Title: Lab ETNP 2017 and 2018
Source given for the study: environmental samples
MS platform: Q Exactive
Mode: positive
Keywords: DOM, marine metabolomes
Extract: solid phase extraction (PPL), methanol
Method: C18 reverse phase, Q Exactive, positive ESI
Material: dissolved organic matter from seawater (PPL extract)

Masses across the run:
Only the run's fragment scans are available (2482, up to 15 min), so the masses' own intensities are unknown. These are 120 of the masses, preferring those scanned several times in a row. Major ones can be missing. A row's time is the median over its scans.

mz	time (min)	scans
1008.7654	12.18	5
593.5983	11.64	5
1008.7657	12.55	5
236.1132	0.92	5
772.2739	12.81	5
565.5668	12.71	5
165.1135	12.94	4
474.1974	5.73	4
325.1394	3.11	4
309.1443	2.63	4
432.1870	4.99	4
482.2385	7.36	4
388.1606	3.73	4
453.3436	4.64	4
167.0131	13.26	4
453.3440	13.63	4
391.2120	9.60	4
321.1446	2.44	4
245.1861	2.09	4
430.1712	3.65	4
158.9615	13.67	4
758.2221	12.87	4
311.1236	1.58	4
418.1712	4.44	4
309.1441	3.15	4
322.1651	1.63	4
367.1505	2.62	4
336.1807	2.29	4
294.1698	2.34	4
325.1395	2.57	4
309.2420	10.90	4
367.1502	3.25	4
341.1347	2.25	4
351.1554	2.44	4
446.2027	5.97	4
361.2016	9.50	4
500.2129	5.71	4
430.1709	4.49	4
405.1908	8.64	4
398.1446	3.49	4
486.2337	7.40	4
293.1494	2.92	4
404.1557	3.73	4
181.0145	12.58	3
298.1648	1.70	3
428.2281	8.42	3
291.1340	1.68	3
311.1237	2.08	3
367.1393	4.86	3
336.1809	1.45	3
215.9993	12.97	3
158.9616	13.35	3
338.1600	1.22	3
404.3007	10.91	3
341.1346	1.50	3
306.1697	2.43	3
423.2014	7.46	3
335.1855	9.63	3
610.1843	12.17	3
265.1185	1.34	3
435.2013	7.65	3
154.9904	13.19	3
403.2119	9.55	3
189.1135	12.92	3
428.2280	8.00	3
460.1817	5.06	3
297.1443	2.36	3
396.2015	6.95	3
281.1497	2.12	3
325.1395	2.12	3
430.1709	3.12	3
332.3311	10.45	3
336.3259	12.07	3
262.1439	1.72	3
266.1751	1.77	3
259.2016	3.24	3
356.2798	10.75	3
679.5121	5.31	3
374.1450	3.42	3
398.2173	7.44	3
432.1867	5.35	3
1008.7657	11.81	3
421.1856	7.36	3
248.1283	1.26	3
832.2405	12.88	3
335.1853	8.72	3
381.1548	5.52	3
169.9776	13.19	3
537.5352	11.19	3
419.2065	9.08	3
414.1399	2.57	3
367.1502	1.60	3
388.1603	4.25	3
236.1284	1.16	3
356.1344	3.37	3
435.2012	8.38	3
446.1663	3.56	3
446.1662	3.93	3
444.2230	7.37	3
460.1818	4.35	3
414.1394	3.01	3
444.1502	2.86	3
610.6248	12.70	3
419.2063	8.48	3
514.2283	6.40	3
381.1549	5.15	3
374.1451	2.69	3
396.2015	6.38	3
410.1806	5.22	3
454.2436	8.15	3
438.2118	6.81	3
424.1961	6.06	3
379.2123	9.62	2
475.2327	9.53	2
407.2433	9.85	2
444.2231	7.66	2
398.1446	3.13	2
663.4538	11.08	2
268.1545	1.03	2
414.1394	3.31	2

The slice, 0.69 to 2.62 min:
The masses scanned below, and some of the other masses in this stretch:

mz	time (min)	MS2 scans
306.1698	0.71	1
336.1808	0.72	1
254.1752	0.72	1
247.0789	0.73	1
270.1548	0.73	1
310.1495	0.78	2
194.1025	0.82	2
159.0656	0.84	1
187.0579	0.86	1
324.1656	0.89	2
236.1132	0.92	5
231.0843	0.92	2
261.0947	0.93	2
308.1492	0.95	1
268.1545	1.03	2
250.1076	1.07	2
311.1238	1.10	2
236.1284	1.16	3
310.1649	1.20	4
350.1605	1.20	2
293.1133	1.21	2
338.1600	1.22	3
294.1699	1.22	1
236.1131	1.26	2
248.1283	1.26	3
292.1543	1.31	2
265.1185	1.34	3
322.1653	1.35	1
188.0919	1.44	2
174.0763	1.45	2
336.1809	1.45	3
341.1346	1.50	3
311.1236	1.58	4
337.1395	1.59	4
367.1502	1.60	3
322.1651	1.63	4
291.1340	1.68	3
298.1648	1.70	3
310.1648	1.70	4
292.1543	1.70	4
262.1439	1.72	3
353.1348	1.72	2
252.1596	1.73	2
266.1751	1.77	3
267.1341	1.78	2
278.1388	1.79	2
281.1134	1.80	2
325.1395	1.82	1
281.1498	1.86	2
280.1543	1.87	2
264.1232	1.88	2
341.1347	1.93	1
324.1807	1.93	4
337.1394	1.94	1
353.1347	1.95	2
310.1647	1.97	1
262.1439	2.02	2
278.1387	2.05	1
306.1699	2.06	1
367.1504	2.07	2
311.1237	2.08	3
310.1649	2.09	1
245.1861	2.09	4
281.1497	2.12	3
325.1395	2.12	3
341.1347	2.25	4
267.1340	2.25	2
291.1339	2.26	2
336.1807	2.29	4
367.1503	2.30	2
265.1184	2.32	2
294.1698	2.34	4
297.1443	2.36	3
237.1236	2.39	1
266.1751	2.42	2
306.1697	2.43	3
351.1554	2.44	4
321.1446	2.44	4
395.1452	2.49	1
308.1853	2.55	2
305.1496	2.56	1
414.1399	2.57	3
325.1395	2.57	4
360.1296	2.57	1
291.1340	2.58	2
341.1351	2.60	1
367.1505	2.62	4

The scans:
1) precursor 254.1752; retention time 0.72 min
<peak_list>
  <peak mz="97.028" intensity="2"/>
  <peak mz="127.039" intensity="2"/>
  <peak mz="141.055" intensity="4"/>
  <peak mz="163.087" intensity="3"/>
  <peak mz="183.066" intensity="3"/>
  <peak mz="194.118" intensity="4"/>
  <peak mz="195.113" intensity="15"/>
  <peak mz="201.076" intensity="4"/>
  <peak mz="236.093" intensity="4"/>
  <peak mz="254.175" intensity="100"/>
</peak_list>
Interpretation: Tentative composition C14H24NO3+. The call may need more than this one scan.

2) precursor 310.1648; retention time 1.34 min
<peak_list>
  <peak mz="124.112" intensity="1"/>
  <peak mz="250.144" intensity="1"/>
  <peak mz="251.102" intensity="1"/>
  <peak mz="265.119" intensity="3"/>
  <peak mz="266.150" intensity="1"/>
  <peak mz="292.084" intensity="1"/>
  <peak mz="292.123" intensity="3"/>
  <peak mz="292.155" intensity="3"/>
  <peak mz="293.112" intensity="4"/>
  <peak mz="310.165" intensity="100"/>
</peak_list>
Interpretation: Tentative composition C16H24NO5+. This ion alone may not settle the call.

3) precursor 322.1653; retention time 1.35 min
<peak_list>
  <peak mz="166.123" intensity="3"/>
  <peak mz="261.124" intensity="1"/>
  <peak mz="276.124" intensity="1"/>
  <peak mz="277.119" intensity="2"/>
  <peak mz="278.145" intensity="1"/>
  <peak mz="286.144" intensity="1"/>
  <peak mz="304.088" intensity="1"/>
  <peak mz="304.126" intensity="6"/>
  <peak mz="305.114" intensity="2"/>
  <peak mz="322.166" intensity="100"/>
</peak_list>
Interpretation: Tentative composition C17H24NO5+. A better scan would help confirm this.

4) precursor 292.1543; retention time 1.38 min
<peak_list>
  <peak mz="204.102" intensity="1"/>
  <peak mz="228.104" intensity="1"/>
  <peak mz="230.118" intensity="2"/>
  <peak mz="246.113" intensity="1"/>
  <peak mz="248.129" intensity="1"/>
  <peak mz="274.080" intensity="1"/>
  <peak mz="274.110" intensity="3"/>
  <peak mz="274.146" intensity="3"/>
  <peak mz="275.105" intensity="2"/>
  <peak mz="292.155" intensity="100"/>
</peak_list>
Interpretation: Composition C16H22NO4+; not identified further.

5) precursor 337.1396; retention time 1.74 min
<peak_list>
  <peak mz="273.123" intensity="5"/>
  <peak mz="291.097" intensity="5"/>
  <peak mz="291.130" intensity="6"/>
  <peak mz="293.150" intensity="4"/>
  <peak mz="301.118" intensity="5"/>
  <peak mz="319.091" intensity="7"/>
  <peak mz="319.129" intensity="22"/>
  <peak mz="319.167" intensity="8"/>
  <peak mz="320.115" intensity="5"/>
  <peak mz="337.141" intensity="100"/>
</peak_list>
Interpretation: Likely formula C16H20N2O6 ([M+H]+, ion C16H21N2O6+).
Assigned peaks: m/z 273.123 C15H17N2O3+ loss of CH2O2 + H2O; m/z 291.097 C14H15N2O5+ loss of C2H6O; m/z 293.150 C15H21N2O4+ loss of CO2; m/z 301.118 C16H17N2O4+ loss of 2 H2O; m/z 319.129 C16H19N2O5+ loss of H2O; m/z 337.141 C16H21N2O6+ precursor

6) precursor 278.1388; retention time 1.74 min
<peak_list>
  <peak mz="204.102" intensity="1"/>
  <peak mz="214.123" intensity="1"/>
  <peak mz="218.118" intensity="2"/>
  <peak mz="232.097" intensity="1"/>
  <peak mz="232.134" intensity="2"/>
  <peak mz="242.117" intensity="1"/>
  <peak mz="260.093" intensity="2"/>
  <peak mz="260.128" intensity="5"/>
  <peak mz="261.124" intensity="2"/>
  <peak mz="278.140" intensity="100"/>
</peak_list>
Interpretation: Likely formula C15H19NO4 ([M+H]+, ion C15H20NO4+).
Assigned peaks: m/z 204.102 C12H14NO2+ loss of C3H6O2; m/z 214.123 C14H16NO+ loss of CH2O2 + H2O; m/z 218.118 C13H16NO2+ loss of C2H4O2; m/z 232.097 C13H14NO3+ loss of C2H6O; m/z 242.117 C15H16NO2+ loss of 2 H2O; m/z 260.128 C15H18NO3+ loss of H2O; m/z 278.140 C15H20NO4+ precursor

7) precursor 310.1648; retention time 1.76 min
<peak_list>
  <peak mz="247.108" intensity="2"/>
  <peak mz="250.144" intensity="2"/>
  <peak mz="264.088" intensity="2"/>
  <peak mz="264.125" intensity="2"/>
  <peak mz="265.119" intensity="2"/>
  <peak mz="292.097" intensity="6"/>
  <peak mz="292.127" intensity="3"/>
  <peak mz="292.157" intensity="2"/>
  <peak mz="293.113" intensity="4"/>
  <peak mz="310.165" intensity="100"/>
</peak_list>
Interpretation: Reads as metal adduct ion.

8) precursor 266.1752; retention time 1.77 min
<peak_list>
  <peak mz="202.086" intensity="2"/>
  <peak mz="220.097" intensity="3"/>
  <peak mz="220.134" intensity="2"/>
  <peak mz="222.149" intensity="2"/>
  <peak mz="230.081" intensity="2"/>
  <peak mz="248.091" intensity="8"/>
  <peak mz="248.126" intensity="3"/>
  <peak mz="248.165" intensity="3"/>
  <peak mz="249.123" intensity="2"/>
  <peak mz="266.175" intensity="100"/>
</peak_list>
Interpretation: Tentative composition C15H24NO3+.

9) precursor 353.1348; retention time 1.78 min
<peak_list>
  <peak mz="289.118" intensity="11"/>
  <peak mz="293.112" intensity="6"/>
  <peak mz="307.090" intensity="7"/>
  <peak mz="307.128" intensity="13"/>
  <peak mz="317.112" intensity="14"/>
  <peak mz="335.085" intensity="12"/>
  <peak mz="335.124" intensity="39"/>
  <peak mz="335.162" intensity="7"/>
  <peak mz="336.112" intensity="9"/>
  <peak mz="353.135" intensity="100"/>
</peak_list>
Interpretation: Tentative composition C16H21N2O7+. A better scan would help confirm this.
Assigned peaks: m/z 289.118 C15H17N2O4+ loss of CH2O2 + H2O; m/z 293.112 C14H17N2O5+ loss of C2H4O2; m/z 307.128 C15H19N2O5+ loss of CH2O2; m/z 317.112 C16H17N2O5+ loss of 2 H2O; m/z 335.124 C16H19N2O6+ loss of H2O; m/z 353.135 C16H21N2O7+ precursor

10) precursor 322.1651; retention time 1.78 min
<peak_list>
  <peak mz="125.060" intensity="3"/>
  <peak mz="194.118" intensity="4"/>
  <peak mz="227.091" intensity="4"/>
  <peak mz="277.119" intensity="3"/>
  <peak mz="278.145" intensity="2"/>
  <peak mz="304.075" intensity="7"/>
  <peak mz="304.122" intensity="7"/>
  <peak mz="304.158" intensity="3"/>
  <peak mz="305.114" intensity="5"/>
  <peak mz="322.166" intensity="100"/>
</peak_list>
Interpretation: Composition C17H24NO5+; not identified further. A better scan would help confirm this.

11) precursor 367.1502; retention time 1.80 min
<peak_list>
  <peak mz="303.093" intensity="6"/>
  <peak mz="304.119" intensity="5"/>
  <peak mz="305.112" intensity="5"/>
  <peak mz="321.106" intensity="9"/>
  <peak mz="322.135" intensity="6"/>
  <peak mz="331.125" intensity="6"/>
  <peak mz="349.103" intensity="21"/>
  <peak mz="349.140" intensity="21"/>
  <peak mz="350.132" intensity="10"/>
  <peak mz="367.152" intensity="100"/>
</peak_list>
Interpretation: Losses from the precursor: H2O to 349.140.

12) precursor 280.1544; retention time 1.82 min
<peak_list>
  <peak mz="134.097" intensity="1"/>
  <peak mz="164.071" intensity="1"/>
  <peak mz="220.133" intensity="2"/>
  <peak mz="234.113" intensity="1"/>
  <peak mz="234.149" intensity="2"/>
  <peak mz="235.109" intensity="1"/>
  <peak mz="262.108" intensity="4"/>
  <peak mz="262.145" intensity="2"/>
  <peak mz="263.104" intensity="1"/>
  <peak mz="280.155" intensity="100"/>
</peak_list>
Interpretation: Composition C15H22NO4+; not identified further.
Assigned peaks: m/z 134.097 C9H12N+; m/z 164.071 C9H10NO2+; m/z 220.133 C13H18NO2+ loss of C2H4O2; m/z 234.113 C13H16NO3+ loss of C2H6O; m/z 234.149 C14H20NO2+ loss of CH2O2; m/z 262.145 C15H20NO3+ loss of H2O; m/z 280.155 C15H22NO4+ precursor

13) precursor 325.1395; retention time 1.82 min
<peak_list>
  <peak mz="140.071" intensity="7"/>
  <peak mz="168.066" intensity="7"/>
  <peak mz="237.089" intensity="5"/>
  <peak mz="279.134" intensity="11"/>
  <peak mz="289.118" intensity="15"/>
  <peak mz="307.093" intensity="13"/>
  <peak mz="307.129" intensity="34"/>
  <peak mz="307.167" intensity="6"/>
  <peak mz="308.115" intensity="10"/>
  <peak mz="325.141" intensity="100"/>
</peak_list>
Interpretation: Likely formula C15H20N2O6 ([M+H]+, ion C15H21N2O6+).
Assigned peaks: m/z 140.071 C7H10NO2+; m/z 168.066 C8H10NO3+; m/z 279.134 C14H19N2O4+ loss of CH2O2; m/z 289.118 C15H17N2O4+ loss of 2 H2O; m/z 307.129 C15H19N2O5+ loss of H2O; m/z 325.141 C15H21N2O6+ precursor

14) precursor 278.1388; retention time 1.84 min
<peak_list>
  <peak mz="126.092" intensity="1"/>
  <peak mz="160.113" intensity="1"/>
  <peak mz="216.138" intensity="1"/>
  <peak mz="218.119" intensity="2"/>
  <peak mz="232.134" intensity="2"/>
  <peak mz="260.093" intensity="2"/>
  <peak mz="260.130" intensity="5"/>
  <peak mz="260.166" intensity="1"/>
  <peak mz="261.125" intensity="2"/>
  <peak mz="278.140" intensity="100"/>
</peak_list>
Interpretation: Composition C15H20NO4+; not identified further.

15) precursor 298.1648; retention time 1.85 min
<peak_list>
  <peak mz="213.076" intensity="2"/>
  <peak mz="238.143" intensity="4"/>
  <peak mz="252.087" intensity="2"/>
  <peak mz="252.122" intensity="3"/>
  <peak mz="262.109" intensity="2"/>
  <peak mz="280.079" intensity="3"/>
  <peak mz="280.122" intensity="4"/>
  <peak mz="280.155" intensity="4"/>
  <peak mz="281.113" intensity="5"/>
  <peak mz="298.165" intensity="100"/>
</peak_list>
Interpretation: Tentative composition C15H24NO5+. A better scan would help confirm this.

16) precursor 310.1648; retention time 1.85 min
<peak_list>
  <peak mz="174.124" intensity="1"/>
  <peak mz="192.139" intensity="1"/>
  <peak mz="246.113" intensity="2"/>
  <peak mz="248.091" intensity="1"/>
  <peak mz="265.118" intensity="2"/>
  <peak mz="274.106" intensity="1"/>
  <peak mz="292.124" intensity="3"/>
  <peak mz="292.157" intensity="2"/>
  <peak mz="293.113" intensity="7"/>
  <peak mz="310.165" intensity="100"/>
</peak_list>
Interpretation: Tentative composition C16H24NO5+. A better scan would help confirm this.

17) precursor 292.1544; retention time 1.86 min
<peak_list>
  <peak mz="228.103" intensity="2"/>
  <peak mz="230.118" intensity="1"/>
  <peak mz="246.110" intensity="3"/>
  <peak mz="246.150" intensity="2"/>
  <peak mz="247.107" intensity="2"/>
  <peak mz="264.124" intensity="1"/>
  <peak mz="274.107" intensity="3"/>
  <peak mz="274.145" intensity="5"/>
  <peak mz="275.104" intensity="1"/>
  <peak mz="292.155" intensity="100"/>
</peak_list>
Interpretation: Likely formula C16H21NO4 ([M+H]+, ion C16H22NO4+).

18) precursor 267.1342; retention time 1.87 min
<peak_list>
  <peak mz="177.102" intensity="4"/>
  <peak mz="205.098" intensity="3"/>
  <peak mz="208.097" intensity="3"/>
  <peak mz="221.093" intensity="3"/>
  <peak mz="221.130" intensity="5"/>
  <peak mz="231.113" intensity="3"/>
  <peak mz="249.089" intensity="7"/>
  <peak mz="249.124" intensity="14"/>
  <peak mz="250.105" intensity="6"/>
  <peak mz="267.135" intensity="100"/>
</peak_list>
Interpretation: Likely formula C13H18N2O4 ([M+H]+, ion C13H19N2O4+).
Assigned peaks: m/z 177.102 C10H13N2O+ loss of C3H6O3; m/z 205.098 C11H13N2O2+ loss of C2H6O2; m/z 208.097 C11H14NO3+ loss of C2H5NO; m/z 221.093 C11H13N2O3+ loss of C2H6O; m/z 231.113 C13H15N2O2+ loss of 2 H2O; m/z 249.124 C13H17N2O3+ loss of H2O; m/z 267.135 C13H19N2O4+ precursor

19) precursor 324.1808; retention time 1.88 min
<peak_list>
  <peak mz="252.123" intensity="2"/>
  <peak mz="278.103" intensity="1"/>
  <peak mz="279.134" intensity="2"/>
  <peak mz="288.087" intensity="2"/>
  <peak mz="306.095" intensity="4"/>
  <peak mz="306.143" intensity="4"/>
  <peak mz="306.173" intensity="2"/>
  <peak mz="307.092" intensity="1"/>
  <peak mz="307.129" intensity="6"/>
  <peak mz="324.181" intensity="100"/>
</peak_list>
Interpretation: Tentative composition C17H26NO5+. A better scan would help confirm this.

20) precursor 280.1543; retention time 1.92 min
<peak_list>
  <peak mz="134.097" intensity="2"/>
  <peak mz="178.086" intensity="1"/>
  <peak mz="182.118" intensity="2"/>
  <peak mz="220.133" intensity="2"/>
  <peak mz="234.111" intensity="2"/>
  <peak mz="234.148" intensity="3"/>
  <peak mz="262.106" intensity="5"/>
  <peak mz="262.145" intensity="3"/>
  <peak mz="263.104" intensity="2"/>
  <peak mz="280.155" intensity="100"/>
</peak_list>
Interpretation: Tentative composition C15H22NO4+.

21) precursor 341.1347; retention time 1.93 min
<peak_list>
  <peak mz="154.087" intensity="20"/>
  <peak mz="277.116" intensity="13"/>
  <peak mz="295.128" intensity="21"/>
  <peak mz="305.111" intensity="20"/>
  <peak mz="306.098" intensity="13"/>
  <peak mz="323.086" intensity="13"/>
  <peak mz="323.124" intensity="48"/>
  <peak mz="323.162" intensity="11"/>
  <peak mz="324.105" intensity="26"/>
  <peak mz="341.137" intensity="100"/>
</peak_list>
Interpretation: Losses from the precursor: H2O to 323.124, H2O + NH3 to 306.098, CH2O2 to 295.128. Fragments with one fitting formula: 154.087 C8H12NO2+.

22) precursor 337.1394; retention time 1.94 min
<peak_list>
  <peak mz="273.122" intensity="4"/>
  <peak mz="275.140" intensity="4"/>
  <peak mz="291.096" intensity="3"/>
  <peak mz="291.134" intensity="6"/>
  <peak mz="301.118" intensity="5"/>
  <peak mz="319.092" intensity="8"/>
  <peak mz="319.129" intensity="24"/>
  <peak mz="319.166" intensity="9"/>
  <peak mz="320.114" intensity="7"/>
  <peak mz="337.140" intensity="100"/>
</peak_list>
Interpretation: Likely formula C16H20N2O6 ([M+H]+, ion C16H21N2O6+).
Assigned peaks: m/z 273.122 C15H17N2O3+ loss of CH2O2 + H2O; m/z 291.096 C14H15N2O5+ loss of C2H6O; m/z 291.134 C15H19N2O4+ loss of CH2O2; m/z 301.118 C16H17N2O4+ loss of 2 H2O; m/z 319.129 C16H19N2O5+ loss of H2O; m/z 320.114 C16H18NO6+ loss of NH3; m/z 337.140 C16H21N2O6+ precursor

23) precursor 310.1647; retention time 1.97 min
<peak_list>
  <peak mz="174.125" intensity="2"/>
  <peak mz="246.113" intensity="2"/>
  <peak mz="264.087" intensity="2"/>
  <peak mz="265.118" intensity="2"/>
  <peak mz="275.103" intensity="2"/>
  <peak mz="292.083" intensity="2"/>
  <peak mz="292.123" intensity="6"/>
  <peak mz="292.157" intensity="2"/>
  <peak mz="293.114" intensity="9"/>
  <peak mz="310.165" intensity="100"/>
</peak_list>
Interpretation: Tentative composition C16H24NO5+.

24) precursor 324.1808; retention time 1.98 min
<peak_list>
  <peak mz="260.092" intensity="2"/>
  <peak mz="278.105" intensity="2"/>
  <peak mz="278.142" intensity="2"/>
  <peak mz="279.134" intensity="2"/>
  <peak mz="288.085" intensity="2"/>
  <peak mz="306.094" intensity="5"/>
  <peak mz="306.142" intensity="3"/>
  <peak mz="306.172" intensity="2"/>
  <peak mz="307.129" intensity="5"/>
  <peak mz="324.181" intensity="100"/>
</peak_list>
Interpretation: Tentative composition C17H26NO5+. A better scan would help confirm this.

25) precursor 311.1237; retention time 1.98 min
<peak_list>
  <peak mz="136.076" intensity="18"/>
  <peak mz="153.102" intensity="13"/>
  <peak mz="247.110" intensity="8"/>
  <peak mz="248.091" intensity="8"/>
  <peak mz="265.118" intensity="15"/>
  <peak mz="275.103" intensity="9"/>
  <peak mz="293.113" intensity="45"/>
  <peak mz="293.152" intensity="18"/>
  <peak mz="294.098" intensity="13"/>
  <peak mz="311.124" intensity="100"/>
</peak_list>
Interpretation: Likely formula C14H18N2O6 ([M+H]+, ion C14H19N2O6+).
Assigned peaks: m/z 136.076 C8H10NO+; m/z 153.102 C8H13N2O+; m/z 248.091 C13H14NO4+ loss of CH5NO2; m/z 265.118 C13H17N2O4+ loss of CH2O2; m/z 275.103 C14H15N2O4+ loss of 2 H2O; m/z 293.113 C14H17N2O5+ loss of H2O; m/z 294.098 C14H16NO6+ loss of NH3; m/z 311.124 C14H19N2O6+ precursor

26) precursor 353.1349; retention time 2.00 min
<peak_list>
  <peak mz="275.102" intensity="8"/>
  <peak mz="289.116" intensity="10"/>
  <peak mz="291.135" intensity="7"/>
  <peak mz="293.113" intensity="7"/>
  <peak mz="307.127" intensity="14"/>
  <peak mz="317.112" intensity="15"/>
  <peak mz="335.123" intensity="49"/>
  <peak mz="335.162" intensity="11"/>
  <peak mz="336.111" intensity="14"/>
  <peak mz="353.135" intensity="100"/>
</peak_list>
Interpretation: Tentative composition C16H21N2O7+.
Assigned peaks: m/z 275.102 C14H15N2O4+ loss of C2H6O3; m/z 289.116 C12H19NO7+•; m/z 291.135 C15H19N2O4+ loss of CH2O3; m/z 293.113 C14H17N2O5+ loss of C2H4O2; m/z 335.123 C16H19N2O6+ loss of H2O; m/z 353.135 C16H21N2O7+ precursor

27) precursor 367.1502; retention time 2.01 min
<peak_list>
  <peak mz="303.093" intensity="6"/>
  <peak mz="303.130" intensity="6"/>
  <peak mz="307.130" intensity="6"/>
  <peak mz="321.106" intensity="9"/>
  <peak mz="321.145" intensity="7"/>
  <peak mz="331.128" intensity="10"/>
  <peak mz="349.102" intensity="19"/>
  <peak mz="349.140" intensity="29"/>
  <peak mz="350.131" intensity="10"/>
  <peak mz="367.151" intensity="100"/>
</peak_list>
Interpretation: Tentative composition C17H23N2O7+. The call may need more than this one scan.

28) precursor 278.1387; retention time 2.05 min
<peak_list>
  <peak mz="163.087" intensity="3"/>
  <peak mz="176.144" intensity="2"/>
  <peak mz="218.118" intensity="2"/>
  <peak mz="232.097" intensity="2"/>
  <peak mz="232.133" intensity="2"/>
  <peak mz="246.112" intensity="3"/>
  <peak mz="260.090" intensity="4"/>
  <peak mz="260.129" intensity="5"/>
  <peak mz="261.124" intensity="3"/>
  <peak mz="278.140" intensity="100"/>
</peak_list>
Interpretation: Composition C15H20NO4+; not identified further.
Assigned peaks: m/z 176.144 C12H18N+; m/z 218.118 C13H16NO2+ loss of C2H4O2; m/z 232.097 C13H14NO3+ loss of C2H6O; m/z 232.133 C14H18NO2+ loss of CH2O2; m/z 246.112 C14H16NO3+ loss of CH4O; m/z 278.140 C15H20NO4+ precursor

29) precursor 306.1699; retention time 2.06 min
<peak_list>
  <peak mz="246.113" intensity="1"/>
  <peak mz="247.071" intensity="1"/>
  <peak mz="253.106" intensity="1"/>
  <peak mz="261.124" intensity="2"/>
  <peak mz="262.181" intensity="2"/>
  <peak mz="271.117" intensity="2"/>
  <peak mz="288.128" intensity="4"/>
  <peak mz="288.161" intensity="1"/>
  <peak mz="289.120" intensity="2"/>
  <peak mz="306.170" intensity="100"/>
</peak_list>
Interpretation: Composition C17H24NO4+; not identified further. A better scan would help confirm this.

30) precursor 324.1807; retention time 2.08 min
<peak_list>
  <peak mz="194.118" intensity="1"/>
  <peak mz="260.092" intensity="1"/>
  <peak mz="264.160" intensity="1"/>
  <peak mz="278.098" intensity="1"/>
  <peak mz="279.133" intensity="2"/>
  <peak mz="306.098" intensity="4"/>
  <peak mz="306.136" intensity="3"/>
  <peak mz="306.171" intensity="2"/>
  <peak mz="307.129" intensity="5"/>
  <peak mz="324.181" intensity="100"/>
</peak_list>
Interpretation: Tentative composition C17H26NO5+. A better scan would help confirm this.

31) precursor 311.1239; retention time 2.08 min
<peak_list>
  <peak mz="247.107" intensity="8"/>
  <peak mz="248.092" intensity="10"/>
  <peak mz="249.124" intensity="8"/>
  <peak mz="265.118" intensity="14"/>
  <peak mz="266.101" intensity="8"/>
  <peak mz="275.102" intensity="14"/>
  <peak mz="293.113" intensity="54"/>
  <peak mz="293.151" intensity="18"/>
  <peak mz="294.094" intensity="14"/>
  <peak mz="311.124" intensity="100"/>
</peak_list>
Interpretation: Likely formula C14H18N2O6 ([M+H]+, ion C14H19N2O6+).
Assigned peaks: m/z 248.092 C13H14NO4+ loss of CH5NO2; m/z 249.124 C13H17N2O3+ loss of CH2O3; m/z 265.118 C13H17N2O4+ loss of CH2O2; m/z 275.102 C14H15N2O4+ loss of 2 H2O; m/z 293.113 C14H17N2O5+ loss of H2O; m/z 311.124 C14H19N2O6+ precursor

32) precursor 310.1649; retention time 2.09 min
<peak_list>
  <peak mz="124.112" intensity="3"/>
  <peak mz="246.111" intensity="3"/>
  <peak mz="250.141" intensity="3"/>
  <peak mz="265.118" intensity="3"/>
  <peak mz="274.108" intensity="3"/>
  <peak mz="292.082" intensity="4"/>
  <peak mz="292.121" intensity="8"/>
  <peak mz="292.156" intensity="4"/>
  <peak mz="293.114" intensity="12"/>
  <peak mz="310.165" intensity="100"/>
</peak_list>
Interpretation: Tentative composition C16H24NO5+.

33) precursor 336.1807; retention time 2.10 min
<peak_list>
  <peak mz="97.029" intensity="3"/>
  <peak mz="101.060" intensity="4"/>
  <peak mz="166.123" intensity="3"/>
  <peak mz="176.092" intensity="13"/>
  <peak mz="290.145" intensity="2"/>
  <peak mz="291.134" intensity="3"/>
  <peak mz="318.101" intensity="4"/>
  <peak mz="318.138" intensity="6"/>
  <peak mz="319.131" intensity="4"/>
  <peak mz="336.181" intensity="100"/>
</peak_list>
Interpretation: Tentative composition C18H26NO5+. A better scan would help confirm this.

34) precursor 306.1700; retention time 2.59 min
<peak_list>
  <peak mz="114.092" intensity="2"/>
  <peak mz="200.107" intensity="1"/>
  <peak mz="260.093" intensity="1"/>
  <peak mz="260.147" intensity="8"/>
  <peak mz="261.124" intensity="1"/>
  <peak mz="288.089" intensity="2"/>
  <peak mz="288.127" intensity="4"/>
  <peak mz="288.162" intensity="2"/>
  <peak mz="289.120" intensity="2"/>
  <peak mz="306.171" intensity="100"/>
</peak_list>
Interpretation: Composition C17H24NO4+; not identified further. A better scan would help confirm this.

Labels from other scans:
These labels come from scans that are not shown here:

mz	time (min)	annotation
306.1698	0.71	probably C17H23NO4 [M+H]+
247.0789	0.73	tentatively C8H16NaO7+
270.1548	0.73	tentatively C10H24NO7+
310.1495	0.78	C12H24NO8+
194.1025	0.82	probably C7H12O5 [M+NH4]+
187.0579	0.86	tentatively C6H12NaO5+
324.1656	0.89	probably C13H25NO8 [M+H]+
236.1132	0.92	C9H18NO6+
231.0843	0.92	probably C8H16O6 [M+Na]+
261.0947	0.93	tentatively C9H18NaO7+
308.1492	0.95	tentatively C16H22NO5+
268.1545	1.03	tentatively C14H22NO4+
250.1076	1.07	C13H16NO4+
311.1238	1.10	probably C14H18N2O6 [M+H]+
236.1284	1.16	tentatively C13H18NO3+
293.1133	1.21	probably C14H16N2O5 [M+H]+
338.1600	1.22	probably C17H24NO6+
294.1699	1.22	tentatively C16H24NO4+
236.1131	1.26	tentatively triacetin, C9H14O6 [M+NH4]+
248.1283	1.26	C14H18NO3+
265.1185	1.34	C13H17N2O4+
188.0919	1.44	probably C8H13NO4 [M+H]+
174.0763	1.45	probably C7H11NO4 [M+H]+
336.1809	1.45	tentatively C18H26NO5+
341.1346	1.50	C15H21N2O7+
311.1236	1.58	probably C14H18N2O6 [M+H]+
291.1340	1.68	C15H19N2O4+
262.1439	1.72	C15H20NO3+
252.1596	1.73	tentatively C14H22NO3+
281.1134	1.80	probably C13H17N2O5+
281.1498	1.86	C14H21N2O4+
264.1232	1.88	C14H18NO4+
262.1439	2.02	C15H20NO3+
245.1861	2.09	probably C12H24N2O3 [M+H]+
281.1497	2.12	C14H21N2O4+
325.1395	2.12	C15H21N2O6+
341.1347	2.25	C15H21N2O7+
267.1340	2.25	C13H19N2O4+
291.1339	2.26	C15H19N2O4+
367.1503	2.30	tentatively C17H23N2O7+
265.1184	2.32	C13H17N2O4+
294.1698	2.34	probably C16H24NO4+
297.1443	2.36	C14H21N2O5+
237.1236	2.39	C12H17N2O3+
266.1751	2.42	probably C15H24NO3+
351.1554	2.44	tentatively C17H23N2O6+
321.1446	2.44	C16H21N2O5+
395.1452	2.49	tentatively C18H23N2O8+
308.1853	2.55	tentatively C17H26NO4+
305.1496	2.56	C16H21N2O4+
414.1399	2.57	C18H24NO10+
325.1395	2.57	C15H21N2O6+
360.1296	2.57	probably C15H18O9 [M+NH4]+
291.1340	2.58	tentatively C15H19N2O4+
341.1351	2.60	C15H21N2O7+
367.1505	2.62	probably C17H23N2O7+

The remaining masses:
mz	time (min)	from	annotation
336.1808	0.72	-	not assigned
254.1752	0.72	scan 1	tentatively C14H24NO3+
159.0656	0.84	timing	probably [M+H-H2O]+ of the molecule that gives 194.1025 (C7H12O5)
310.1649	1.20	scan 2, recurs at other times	tentatively C16H24NO5+ (perhaps background, or a peak's tail)
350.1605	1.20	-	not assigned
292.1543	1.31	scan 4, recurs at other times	probably C16H22NO4+ (perhaps background, or a peak's tail)
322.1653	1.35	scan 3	tentatively C17H24NO5+
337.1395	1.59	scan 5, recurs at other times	probably C16H20N2O6 [M+H]+ (perhaps background, or a peak's tail)
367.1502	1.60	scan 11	not assigned
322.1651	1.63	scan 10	probably C17H24NO5+
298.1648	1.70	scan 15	tentatively C15H24NO5+
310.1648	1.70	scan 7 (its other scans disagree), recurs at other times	probably a metal adduct ion (perhaps background, or a peak's tail)
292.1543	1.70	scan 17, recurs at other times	probably C16H21NO4 [M+H]+ (perhaps background, or a peak's tail)
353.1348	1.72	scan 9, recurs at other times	tentatively C16H21N2O7+ (perhaps background, or a peak's tail)
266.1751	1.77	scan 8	tentatively C15H24NO3+
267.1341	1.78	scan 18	probably C13H18N2O4 [M+H]+
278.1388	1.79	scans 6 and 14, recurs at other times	probably C15H19NO4 [M+H]+ (perhaps background, or a peak's tail)
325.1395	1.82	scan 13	probably C15H20N2O6 [M+H]+
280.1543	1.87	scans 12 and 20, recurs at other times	C15H22NO4+ (perhaps background, or a peak's tail)
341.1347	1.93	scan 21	not assigned
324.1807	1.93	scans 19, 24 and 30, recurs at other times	tentatively C17H26NO5+ (perhaps background, or a peak's tail)
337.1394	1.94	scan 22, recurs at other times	probably C16H20N2O6 [M+H]+ (perhaps background, or a peak's tail)
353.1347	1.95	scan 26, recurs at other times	tentatively C16H21N2O7+ (perhaps background, or a peak's tail)
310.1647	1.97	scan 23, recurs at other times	tentatively C16H24NO5+ (perhaps background, or a peak's tail)
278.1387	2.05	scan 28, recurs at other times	C15H20NO4+ (perhaps background, or a peak's tail)
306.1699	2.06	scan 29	probably C17H24NO4+
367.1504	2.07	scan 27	tentatively C17H23N2O7+
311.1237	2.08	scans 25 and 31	probably C14H18N2O6 [M+H]+
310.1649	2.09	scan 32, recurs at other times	tentatively C16H24NO5+ (perhaps background, or a peak's tail)
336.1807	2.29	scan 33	tentatively C18H26NO5+
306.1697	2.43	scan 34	probably C17H24NO4+

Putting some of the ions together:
- At 0.82 min, 2 masses probably come from one molecule, C7H12O5: 194.1025 [M+NH4]+ and 159.0656 [M+H-H2O]+.